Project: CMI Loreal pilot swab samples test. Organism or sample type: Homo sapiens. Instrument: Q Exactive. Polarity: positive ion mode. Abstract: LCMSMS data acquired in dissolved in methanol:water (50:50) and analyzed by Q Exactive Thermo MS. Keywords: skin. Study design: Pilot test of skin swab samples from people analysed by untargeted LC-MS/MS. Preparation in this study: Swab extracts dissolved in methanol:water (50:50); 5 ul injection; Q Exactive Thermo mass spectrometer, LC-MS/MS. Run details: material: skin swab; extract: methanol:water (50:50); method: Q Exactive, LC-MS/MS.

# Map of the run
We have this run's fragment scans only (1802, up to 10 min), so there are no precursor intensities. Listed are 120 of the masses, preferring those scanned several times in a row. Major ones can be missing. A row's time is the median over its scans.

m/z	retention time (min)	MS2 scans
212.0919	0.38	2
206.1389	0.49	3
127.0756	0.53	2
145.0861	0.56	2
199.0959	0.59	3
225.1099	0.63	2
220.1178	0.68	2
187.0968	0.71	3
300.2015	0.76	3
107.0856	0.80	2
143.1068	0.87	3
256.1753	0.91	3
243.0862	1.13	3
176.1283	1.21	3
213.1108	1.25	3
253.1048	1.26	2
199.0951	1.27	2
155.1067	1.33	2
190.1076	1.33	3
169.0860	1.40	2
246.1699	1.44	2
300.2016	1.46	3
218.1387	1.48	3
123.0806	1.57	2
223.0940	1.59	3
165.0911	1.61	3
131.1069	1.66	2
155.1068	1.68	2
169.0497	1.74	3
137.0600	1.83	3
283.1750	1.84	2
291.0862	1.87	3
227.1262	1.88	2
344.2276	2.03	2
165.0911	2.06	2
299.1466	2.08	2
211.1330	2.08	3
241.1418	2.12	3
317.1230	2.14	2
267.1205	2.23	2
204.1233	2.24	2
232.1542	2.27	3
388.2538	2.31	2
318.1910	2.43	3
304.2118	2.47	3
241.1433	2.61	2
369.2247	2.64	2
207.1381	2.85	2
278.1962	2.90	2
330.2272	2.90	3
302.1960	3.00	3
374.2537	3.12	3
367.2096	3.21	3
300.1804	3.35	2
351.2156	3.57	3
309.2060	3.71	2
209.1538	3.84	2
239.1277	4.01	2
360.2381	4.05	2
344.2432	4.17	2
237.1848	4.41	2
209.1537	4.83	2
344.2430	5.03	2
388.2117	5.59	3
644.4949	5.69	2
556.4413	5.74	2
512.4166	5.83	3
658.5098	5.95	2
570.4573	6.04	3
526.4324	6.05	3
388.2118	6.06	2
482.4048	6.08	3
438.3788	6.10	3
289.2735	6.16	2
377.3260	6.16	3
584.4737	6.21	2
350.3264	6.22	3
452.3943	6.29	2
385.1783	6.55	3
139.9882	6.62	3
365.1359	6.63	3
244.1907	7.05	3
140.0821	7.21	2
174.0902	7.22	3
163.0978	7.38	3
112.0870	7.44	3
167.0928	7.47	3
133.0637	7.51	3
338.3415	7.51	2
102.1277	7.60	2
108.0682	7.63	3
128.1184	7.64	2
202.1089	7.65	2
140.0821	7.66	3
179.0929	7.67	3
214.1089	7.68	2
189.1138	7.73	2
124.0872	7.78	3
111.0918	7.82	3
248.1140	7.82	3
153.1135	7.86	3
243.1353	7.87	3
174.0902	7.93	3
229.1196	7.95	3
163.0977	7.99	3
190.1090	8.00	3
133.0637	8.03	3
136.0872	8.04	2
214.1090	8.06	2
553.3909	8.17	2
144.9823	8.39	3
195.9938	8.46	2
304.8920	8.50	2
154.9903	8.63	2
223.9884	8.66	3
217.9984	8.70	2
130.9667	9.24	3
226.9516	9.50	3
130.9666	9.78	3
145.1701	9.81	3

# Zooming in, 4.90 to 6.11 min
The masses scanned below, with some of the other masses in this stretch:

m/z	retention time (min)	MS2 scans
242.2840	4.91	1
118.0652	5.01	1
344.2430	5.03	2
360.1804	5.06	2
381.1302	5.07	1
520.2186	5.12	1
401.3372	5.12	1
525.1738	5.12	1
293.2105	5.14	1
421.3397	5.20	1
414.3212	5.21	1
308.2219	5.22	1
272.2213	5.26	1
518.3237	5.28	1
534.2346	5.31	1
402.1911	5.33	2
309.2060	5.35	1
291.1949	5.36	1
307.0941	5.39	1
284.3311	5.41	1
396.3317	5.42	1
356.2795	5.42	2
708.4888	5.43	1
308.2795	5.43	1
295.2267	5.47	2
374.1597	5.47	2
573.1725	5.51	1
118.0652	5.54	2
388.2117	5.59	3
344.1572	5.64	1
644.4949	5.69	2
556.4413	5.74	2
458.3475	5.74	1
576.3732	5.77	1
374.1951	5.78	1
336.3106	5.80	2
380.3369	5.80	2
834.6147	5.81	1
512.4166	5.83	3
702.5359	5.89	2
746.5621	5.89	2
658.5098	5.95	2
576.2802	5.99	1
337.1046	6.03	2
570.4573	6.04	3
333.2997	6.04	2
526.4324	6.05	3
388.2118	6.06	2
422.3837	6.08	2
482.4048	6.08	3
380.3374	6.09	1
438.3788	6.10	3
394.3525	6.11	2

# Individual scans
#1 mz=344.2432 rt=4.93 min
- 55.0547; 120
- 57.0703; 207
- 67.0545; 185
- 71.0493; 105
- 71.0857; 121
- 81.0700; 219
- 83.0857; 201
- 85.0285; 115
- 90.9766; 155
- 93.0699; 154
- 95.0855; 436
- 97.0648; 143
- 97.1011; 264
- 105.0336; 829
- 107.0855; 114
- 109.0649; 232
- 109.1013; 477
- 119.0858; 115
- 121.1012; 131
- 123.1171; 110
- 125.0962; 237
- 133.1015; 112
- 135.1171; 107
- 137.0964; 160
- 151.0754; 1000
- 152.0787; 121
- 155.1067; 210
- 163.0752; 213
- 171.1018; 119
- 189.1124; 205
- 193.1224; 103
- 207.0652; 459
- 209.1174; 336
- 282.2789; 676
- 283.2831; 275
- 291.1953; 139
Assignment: Best ion formula, uncertain: C18H34NO5+. Estimated probability 0.60.
Annotated peaks:
  55.0547 C4H7+
  57.0703 C4H9+
  67.0545 C5H7+
  71.0493 C4H7O+
  71.0857 C5H11+
  81.0700 C6H9+
  83.0857 C6H11+
  85.0285 C4H5O2+
  93.0699 C7H9+
  95.0855 C7H11+
  97.0648 C6H9O+
  97.1011 C7H13+
  105.0336 C7H5O+
  107.0855 C8H11+
  109.0649 C7H9O+
  109.1013 C8H13+
  119.0858 C9H11+
  121.1012 C9H13+
  123.1171 C9H15+
  125.0962 C8H13O+
  133.1015 C10H13+
  135.1171 C10H15+
  137.0964 C9H13O+
  151.0754 C9H11O2+
  155.1067 C9H15O2+
  163.0752 C10H11O2+
  171.1018 C9H15O3+
  189.1124 C9H17O4+
  291.1953 C18H27O3+

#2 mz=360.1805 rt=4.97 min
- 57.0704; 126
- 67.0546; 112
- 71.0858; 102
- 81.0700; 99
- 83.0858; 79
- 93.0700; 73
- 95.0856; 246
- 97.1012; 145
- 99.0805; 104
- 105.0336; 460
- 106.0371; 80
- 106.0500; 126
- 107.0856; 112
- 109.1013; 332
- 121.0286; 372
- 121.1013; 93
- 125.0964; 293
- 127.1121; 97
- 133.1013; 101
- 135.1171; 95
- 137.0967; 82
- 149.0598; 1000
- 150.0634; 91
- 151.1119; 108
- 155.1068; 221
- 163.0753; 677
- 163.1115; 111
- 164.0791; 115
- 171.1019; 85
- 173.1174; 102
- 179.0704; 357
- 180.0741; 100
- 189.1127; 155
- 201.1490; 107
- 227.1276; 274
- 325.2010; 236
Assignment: Ion C20H26NO5+, likely [M+H]+ of C20H25NO5; structure open. Estimated probability 0.83.
Annotated peaks:
  57.0704 C4H9+
  67.0546 C5H7+
  71.0858 C5H11+
  81.0700 C6H9+
  83.0858 C6H11+
  93.0700 C7H9+
  95.0856 C7H11+
  97.1012 C7H13+
  99.0805 C6H11O+
  105.0336 C7H5O+
  106.0500 C3H8NO3+
  107.0856 C8H11+
  109.1013 C8H13+
  121.0286 C7H5O2+
  121.1013 C9H13+
  125.0964 C8H13O+
  127.1121 C8H15O+
  133.1013 C10H13+
  135.1171 C10H15+
  137.0967 C9H13O+
  149.0598 C9H9O2+
  151.1119 C10H15O+
  155.1068 C9H15O2+
  163.0753 C10H11O2+
  163.1115 C11H15O+
  171.1019 C9H15O3+
  173.1174 C9H17O3+
  179.0704 C10H11O3+
  189.1127 C9H17O4+
  201.1490 C11H21O3+
  227.1276 C12H19O4+

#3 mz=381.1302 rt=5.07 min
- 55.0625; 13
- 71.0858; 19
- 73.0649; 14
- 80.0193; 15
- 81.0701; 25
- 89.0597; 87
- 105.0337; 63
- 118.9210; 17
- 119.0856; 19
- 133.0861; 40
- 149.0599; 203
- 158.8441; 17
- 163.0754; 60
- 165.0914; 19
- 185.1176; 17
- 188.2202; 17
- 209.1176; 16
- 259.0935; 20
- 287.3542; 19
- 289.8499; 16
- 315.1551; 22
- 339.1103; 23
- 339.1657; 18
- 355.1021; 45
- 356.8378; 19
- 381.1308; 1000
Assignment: Best ion formula, uncertain: C20H22NaO6+. A better scan would help confirm this. Estimated probability 0.72.
Annotated peaks:
  71.0858 C5H11+
  73.0649 C4H9O+
  81.0701 C6H9+
  89.0597 C4H9O2+
  105.0337 C7H5O+
  119.0856 C9H11+
  133.0861 C6H13O3+
  149.0599 C9H9O2+
  163.0754 C10H11O2+
  165.0914 C10H13O2+
  185.1176 C10H17O3+
  209.1176 C12H17O3+
  259.0935 C13H16NaO4+
  381.1308 precursor

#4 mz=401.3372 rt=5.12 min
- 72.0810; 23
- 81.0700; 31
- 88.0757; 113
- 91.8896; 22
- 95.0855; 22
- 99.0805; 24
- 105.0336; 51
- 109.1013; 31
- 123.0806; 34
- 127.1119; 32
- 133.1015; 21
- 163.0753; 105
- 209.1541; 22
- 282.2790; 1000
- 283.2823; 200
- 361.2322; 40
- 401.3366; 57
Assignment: Tentatively CCCCCCCCCCCCCCCC(=O)NCCN(CCO)CC(=O)O or a related isomer (C22H44N2O4, [M+H]+). Estimated probability 0.63. Likely class: Carboxylic acids and derivatives.
Annotated peaks:
  88.0757 C4H10NO+
  105.0336 C7H5O+
  163.0753 C10H11O2+
  282.2790 C18H36NO+
  401.3366 precursor

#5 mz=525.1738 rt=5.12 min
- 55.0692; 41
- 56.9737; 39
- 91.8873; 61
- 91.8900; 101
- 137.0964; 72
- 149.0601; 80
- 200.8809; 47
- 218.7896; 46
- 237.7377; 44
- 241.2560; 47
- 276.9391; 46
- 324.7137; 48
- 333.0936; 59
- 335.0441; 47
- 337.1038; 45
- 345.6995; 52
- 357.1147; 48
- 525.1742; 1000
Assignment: Composition C26H30NaO10+; not identified further. This ion alone may not settle the call.

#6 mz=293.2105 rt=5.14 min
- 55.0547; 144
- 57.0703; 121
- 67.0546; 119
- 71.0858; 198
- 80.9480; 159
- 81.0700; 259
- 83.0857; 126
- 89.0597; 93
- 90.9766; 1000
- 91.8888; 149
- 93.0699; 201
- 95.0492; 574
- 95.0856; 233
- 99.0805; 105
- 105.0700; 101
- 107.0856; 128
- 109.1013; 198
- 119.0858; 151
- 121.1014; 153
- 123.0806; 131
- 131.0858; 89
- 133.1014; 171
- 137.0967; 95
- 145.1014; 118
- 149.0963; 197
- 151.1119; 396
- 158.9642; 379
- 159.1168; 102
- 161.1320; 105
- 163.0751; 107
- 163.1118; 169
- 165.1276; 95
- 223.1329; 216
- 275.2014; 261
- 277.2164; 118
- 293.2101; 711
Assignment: Composition C18H29O3+; not identified further. A better scan would help confirm this. Estimated probability 0.91.
Annotated peaks:
  55.0547 C4H7+
  57.0703 C4H9+
  67.0546 C5H7+
  71.0858 C5H11+
  81.0700 C6H9+
  83.0857 C6H11+
  93.0699 C7H9+
  95.0492 C6H7O+
  95.0856 C7H11+
  99.0805 C6H11O+
  105.0700 C8H9+
  107.0856 C8H11+
  109.1013 C8H13+
  119.0858 C9H11+
  121.1014 C9H13+
  123.0806 C8H11O+
  131.0858 C10H11+
  133.1014 C10H13+
  137.0967 C9H13O+
  145.1014 C11H13+
  149.0963 C10H13O+
  151.1119 C10H15O+
  159.1168 C12H15+
  161.1320 C12H17+
  163.0751 C10H11O2+
  163.1118 C11H15O+
  165.1276 C11H17O+
  223.1329 C13H19O3+
  275.2014 C18H27O2+
  293.2101 precursor

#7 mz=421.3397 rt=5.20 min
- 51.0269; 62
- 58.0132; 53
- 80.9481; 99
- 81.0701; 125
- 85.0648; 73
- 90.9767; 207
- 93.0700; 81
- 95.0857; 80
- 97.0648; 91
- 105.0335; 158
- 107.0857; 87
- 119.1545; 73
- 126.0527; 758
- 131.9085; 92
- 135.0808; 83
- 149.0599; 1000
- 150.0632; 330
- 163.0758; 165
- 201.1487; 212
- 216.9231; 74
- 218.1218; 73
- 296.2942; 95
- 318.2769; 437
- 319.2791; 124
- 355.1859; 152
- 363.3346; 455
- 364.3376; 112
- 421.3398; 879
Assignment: By mass alone: 135.0808 C9H11O+, 107.0857 C8H11+, 97.0648 C6H9O+, 95.0857 C7H11+, 93.0700 C7H9+, 85.0648 C5H9O+, 81.0701 C6H9+.

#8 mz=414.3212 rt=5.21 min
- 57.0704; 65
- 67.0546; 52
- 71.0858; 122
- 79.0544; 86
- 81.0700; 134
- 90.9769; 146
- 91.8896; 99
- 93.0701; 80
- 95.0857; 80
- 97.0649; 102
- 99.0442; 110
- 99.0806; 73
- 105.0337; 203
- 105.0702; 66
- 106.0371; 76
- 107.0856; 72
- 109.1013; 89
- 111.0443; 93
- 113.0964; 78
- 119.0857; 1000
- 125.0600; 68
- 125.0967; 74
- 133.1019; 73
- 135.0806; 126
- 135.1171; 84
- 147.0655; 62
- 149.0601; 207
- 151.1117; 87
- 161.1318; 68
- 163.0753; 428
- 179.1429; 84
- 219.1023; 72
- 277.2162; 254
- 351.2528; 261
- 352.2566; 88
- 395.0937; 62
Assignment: Ion C23H44NO5+, likely [M+NH4]+ of C23H40O5; structure open. A better scan would help confirm this. Estimated probability 0.87.
Annotated peaks:
  57.0704 C4H9+
  67.0546 C5H7+
  71.0858 C5H11+
  79.0544 C6H7+
  81.0700 C6H9+
  93.0701 C7H9+
  95.0857 C7H11+
  97.0649 C6H9O+
  99.0442 C5H7O2+
  99.0806 C6H11O+
  105.0337 C7H5O+
  105.0702 C8H9+
  107.0856 C8H11+
  109.1013 C8H13+
  111.0443 C6H7O2+
  113.0964 C7H13O+
  119.0857 C9H11+
  125.0600 C7H9O2+
  125.0967 C8H13O+
  133.1019 C10H13+
  135.0806 C9H11O+
  135.1171 C10H15+
  147.0655 C6H11O4+
  149.0601 C9H9O2+
  151.1117 C10H15O+
  161.1318 C12H17+
  163.0753 C10H11O2+
  179.1429 C12H19O+
  219.1023 C13H15O3+
  351.2528 C21H35O4+

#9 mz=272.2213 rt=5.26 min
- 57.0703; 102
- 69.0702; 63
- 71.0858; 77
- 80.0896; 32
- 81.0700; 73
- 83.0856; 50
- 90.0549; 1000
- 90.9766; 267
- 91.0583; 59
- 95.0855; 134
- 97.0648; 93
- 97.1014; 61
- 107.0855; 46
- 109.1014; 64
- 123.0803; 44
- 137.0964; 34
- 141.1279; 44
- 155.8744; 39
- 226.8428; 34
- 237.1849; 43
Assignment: A weak lead: FA 12:0 amide of alanine, C15H29NO3, [M+H]+. Estimated probability 0.68.
Annotated peaks:
  57.0703 C4H9+
  69.0702 C5H9+
  71.0858 C5H11+
  81.0700 C6H9+
  83.0856 C6H11+
  90.0549 C3H8NO2+
  95.0855 C7H11+
  97.0648 C6H9O+
  97.1014 C7H13+
  107.0855 C8H11+
  109.1014 C8H13+
  123.0803 C8H11O+
  141.1279 C9H17O+
  237.1849 C15H25O2+

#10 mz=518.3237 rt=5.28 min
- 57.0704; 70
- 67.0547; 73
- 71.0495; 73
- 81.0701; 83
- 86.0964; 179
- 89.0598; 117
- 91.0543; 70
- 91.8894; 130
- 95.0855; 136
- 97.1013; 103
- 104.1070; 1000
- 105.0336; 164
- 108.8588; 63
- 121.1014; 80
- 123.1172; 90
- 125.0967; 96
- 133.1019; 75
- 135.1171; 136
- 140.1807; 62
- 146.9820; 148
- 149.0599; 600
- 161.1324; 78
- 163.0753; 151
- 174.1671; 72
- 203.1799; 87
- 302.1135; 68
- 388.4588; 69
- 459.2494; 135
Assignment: Best ion formula, uncertain: C26H49NO7P+. This spectrum alone may not be enough to confirm it. Estimated probability 0.73.
Annotated peaks:
  57.0704 C4H9+
  67.0547 C5H7+
  71.0495 C4H7O+
  81.0701 C6H9+
  86.0964 C5H12N+
  91.0543 C7H7+
  95.0855 C7H11+
  97.1013 C7H13+
  104.1070 C5H14NO+
  105.0336 C7H5O+
  121.1014 C9H13+
  123.1172 C9H15+
  125.0967 C8H13O+
  133.1019 C10H13+
  135.1171 C10H15+
  149.0599 C9H9O2+
  161.1324 C12H17+
  163.0753 C10H11O2+
  203.1799 C15H23+

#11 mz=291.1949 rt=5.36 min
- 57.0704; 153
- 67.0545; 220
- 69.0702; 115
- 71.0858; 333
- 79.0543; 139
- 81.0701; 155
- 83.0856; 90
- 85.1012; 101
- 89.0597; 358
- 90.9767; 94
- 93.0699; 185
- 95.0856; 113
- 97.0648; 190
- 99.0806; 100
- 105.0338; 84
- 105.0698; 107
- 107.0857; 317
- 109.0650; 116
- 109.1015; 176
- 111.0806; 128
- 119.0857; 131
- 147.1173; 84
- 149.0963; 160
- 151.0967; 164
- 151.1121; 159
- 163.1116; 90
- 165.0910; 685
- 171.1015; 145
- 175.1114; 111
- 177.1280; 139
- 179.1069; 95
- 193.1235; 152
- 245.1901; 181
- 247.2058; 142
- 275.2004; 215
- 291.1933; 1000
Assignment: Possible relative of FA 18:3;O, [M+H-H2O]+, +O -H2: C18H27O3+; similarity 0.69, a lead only. Formula candidates: C18H27O3+, score 0.82. Under C18H27O3+: fragments: 247.2058 C17H27O+, 245.1901 C17H25O+, 179.1069 C11H15O2+, 177.1280 C12H17O+, 175.1114 C12H15O+, 171.1015 C9H15O3+, 165.0910 C10H13O2+, 163.1116 C11H15O+, 151.1121 C10H15O+, 149.0963 C10H13O+, 147.1173 C11H15+, 119.0857 C9H11+, 111.0806 C7H11O+, 109.1015 C8H13+, 109.0650 C7H9O+, 107.0857 C8H11+, 105.0698 C8H9+, 105.0338 C7H5O+, 99.0806 C6H11O+, 97.0648 C6H9O+, 95.0856 C7H11+, 93.0699 C7H9+, 85.1012 C6H13+, 83.0856 C6H11+, 81.0701 C6H9+, 79.0543 C6H7+, 71.0858 C5H11+, 69.0702 C5H9+, 67.0545 C5H7+, 57.0704 C4H9+. Losses from the precursor: CO2 to 247.2058, CH2O2 to 245.1901.

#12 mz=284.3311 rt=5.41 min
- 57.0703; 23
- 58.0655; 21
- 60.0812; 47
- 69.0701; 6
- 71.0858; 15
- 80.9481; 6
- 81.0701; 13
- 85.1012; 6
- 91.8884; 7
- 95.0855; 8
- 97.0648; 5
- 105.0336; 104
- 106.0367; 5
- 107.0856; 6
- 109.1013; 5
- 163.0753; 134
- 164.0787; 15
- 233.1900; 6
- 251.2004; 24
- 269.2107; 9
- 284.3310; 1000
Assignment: Best ion formula, uncertain: C19H42N+.

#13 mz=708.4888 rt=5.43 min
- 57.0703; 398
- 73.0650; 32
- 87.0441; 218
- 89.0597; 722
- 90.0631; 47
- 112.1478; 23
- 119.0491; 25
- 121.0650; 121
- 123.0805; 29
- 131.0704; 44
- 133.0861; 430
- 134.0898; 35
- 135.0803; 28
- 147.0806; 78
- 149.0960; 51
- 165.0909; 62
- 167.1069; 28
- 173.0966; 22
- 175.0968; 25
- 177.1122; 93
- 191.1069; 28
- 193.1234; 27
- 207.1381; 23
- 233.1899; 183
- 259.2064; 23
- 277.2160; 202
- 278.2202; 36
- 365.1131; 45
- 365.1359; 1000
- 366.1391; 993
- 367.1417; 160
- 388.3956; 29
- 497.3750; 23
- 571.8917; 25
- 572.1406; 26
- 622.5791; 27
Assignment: Composition C36H70NO12+; not identified further. Estimated probability 0.97. Likely class: Benzene and substituted derivatives.
Annotated peaks:
  57.0703 C4H9+
  87.0441 C4H7O2+
  89.0597 C4H9O2+
  121.0650 C8H9O+
  131.0704 C6H11O3+
  133.0861 C6H13O3+
  147.0806 C10H11O+
  149.0960 C10H13O+
  165.0909 C10H13O2+
  177.1122 C8H17O4+
  233.1899 C16H25O+
  277.2160 C18H29O2+
  366.1391 C14H24NO10+

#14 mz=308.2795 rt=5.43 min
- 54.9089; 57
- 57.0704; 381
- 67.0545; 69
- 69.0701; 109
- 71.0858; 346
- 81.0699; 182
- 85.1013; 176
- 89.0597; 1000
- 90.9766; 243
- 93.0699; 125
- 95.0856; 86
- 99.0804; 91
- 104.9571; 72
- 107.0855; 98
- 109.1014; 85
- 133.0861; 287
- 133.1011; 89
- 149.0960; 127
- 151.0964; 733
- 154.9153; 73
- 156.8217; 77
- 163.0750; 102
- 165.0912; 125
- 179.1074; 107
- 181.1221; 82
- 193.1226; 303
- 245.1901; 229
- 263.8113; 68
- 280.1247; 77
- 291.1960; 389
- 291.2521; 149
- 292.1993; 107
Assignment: Tentatively 2-[2-(2-decoxyethoxy)ethoxy]ethanol, CCCCCCCCCCOCCOCCOCCO or a related isomer (C16H34O4, [M+NH4]+). Estimated probability 0.50.
Annotated peaks:
  57.0704 C4H9+
  67.0545 C5H7+
  69.0701 C5H9+
  71.0858 C5H11+
  81.0699 C6H9+
  85.1013 C6H13+
  93.0699 C7H9+
  95.0856 C7H11+
  99.0804 C6H11O+
  107.0855 C8H11+
  109.1014 C8H13+
  133.1011 C10H13+
  151.0964 C6H15O4+
Candidates for C16H34O4 [M+NH4]+, with the chance of each:
  38% 2-[2-(2-decoxyethoxy)ethoxy]ethanol, CCCCCCCCCCOCCOCCOCCO
  4% 2-[2-[2-(7-methylnonoxy)ethoxy]ethoxy]ethanol, CCC(C)CCCCCCOCCOCCOCCO
  4% 2-[2-[2-(8-methylnonoxy)ethoxy]ethoxy]ethanol, CC(C)CCCCCCCOCCOCCOCCO
  54% other

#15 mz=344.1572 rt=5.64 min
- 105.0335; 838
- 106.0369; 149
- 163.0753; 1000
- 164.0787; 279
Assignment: Tentatively Di(propylene glycol) dibenzoate, CC(COCC(C)OC(=O)c1ccccc1)OC(=O)c1ccccc1 (C20H22O5, [M+H]+). The selected precursor is its M+1 isotope peak. Estimated probability 0.57.

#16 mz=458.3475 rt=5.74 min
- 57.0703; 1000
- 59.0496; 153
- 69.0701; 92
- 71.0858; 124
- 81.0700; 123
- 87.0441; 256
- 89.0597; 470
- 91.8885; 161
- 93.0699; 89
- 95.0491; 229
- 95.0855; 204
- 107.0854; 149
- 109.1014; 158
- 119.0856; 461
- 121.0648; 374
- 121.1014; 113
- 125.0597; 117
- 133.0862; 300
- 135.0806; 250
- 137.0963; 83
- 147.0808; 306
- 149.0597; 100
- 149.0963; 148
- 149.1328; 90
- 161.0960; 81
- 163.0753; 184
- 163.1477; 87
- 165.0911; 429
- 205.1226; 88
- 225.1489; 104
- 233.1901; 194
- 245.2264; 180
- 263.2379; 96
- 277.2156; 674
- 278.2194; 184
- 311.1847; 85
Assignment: Best ion formula, uncertain: C25H48NO6+. This spectrum alone may not be enough to confirm it. Estimated probability 0.80.
Annotated peaks:
  57.0703 C4H9+
  59.0496 C3H7O+
  69.0701 C5H9+
  71.0858 C5H11+
  81.0700 C6H9+
  87.0441 C4H7O2+
  93.0699 C7H9+
  95.0491 C6H7O+
  95.0855 C7H11+
  107.0854 C8H11+
  109.1014 C8H13+
  119.0856 C9H11+
  121.0648 C8H9O+
  121.1014 C9H13+
  125.0597 C7H9O2+
  135.0806 C9H11O+
  137.0963 C9H13O+
  147.0808 C10H11O+
  149.0597 C9H9O2+
  149.0963 C10H13O+
  149.1328 C11H17+
  161.0960 C11H13O+
  163.0753 C10H11O2+
  163.1477 C12H19+
  165.0911 C10H13O2+
  205.1226 C13H17O2+
  225.1489 C13H21O3+
  233.1901 C16H25O+
  245.2264 C18H29+
  263.2379 C18H31O+
Candidates for C25H44O6 [M+NH4]+, with the chance of each:
  14% CCCCCCC(C)(C)c1ccc(OCCOCCOCCOCCOCCO)cc1
  11% CCCCCCCCCc1ccc(OCCOCCOCCOCCOCCO)cc1
  75% other

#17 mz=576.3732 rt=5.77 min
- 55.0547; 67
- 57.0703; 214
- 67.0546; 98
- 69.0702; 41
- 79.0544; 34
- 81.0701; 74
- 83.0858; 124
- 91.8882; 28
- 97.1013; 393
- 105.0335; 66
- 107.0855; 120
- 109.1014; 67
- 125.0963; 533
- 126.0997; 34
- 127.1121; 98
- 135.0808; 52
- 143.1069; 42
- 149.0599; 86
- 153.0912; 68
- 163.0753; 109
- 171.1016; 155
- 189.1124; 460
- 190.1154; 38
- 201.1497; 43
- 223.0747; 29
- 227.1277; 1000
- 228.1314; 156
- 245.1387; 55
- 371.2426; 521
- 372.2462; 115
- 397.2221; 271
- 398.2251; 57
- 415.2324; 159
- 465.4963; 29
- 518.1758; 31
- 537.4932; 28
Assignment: Best ion formula, uncertain: C29H54NO10+.
Annotated peaks:
  55.0547 C4H7+
  57.0703 C4H9+
  67.0546 C5H7+
  69.0702 C5H9+
  81.0701 C6H9+
  83.0858 C6H11+
  97.1013 C7H13+
  105.0335 C7H5O+
  107.0855 C8H11+
  109.1014 C8H13+
  125.0963 C8H13O+
  127.1121 C8H15O+
  135.0808 C9H11O+
  143.1069 C8H15O2+
  149.0599 C9H9O2+
  153.0912 C9H13O2+
  163.0753 C10H11O2+
  171.1016 C9H15O3+
  189.1124 C9H17O4+
  227.1277 C12H19O4+
  245.1387 C12H21O5+
  371.2426 C20H35O6+
  415.2324 C21H35O8+

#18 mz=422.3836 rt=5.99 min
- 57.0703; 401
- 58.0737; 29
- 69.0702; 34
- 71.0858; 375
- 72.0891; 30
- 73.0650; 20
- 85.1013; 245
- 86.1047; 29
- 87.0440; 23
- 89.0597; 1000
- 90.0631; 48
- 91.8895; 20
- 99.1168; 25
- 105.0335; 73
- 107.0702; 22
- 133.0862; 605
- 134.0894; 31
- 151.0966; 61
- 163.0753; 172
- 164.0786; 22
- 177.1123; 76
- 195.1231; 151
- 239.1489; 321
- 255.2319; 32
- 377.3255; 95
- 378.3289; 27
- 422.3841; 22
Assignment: Tentatively 2-[2-[2-(2-pentadecoxyethoxy)ethoxy]ethoxy]ethanol, CCCCCCCCCCCCCCCOCCOCCOCCOCCO or a related isomer (C23H48O5, [M+NH4]+). Estimated probability 0.58.
Annotated peaks:
  57.0703 C4H9+
  71.0858 C5H11+
  85.1013 C6H13+
  151.0966 C6H15O4+
  195.1231 C8H19O5+
  377.3255 C21H45O5+
  422.3841 precursor

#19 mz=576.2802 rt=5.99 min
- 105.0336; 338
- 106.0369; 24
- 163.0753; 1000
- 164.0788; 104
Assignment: Ion C30H42NO10+, likely [M+NH4]+ of C30H38O10; structure open. Estimated probability 0.90.
Annotated peaks:
  105.0336 C7H5O+
  163.0753 C10H11O2+

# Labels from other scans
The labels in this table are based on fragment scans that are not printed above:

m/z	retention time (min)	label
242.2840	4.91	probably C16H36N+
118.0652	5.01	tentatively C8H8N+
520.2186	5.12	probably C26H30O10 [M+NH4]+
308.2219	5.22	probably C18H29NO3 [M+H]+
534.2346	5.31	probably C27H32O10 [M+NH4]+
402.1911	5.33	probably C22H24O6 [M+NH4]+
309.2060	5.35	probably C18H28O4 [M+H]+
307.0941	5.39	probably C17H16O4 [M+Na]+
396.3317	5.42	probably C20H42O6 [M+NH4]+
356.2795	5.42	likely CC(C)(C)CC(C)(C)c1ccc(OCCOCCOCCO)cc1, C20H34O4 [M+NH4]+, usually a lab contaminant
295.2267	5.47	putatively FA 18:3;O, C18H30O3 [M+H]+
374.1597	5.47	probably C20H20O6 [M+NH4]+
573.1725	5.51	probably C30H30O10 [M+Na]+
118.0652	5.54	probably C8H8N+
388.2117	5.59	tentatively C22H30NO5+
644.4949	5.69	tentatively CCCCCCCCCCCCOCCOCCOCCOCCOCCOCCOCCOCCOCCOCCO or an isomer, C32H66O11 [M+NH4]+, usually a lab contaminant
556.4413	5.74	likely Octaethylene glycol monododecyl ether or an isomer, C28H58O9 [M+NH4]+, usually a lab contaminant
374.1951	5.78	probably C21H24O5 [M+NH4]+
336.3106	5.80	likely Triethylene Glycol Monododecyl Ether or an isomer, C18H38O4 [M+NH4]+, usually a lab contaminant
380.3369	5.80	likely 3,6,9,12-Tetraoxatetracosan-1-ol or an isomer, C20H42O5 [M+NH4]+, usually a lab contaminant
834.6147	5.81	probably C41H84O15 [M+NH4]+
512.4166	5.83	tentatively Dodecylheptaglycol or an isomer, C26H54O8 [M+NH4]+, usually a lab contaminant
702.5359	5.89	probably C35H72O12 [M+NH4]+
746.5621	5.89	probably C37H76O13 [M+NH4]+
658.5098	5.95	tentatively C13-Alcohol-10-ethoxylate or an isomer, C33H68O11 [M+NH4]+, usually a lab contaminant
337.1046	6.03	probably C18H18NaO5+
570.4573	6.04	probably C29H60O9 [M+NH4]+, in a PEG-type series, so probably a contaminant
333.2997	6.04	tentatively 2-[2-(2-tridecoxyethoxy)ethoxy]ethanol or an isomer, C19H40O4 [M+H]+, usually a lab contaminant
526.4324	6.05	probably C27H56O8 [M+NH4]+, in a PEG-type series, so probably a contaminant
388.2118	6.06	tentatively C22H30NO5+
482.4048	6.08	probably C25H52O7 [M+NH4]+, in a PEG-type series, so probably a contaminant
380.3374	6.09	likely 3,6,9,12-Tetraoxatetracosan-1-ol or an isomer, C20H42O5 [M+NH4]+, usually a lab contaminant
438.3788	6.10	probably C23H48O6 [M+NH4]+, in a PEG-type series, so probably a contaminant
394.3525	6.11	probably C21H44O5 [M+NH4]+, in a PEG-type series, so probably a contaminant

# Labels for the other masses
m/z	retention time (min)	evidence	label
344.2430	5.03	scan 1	tentatively C18H34NO5+
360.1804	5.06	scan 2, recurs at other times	probably C20H25NO5 [M+H]+ (perhaps background, or a peak's tail)
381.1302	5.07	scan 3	tentatively C20H22NaO6+
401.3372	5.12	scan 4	tentatively CCCCCCCCCCCCCCCC(=O)NCCN(CCO)CC(=O)O or an isomer, C22H44N2O4 [M+H]+, usually a lab contaminant
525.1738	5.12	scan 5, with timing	probably [M+Na]+ of the molecule that gives 520.2186 (C26H30O10)
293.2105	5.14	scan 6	probably C18H29O3+
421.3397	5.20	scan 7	not assigned
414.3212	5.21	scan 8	probably C23H40O5 [M+NH4]+
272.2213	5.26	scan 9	tentatively FA 12:0 amide of alanine, C15H29NO3 [M+H]+
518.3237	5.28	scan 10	tentatively C26H49NO7P+
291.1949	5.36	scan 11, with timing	probably [M+H-H2O]+ of the molecule that gives 309.2060 (C18H28O4)
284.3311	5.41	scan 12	tentatively C19H42N+
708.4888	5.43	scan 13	C36H70NO12+, in a PEG-type series, so probably a contaminant
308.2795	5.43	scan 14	tentatively 2-[2-(2-decoxyethoxy)ethoxy]ethanol or an isomer, C16H34O4 [M+NH4]+, usually a lab contaminant
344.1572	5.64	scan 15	perhaps an isotope peak of C20H23O5+
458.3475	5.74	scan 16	tentatively C25H48NO6+
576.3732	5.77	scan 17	tentatively C29H54NO10+
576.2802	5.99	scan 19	probably C30H38O10 [M+NH4]+
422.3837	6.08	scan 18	tentatively 2-[2-[2-(2-pentadecoxyethoxy)ethoxy]ethoxy]ethanol or an isomer, C23H48O5 [M+NH4]+, usually a lab contaminant

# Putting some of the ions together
- At 5.12 min, 2 masses probably come from one molecule, C26H30O10: 520.2186 [M+NH4]+ and 525.1738 [M+Na]+.
- At 5.35 min, 2 masses probably come from one molecule, C18H28O4: 309.2060 [M+H]+ and 291.1949 [M+H-H2O]+.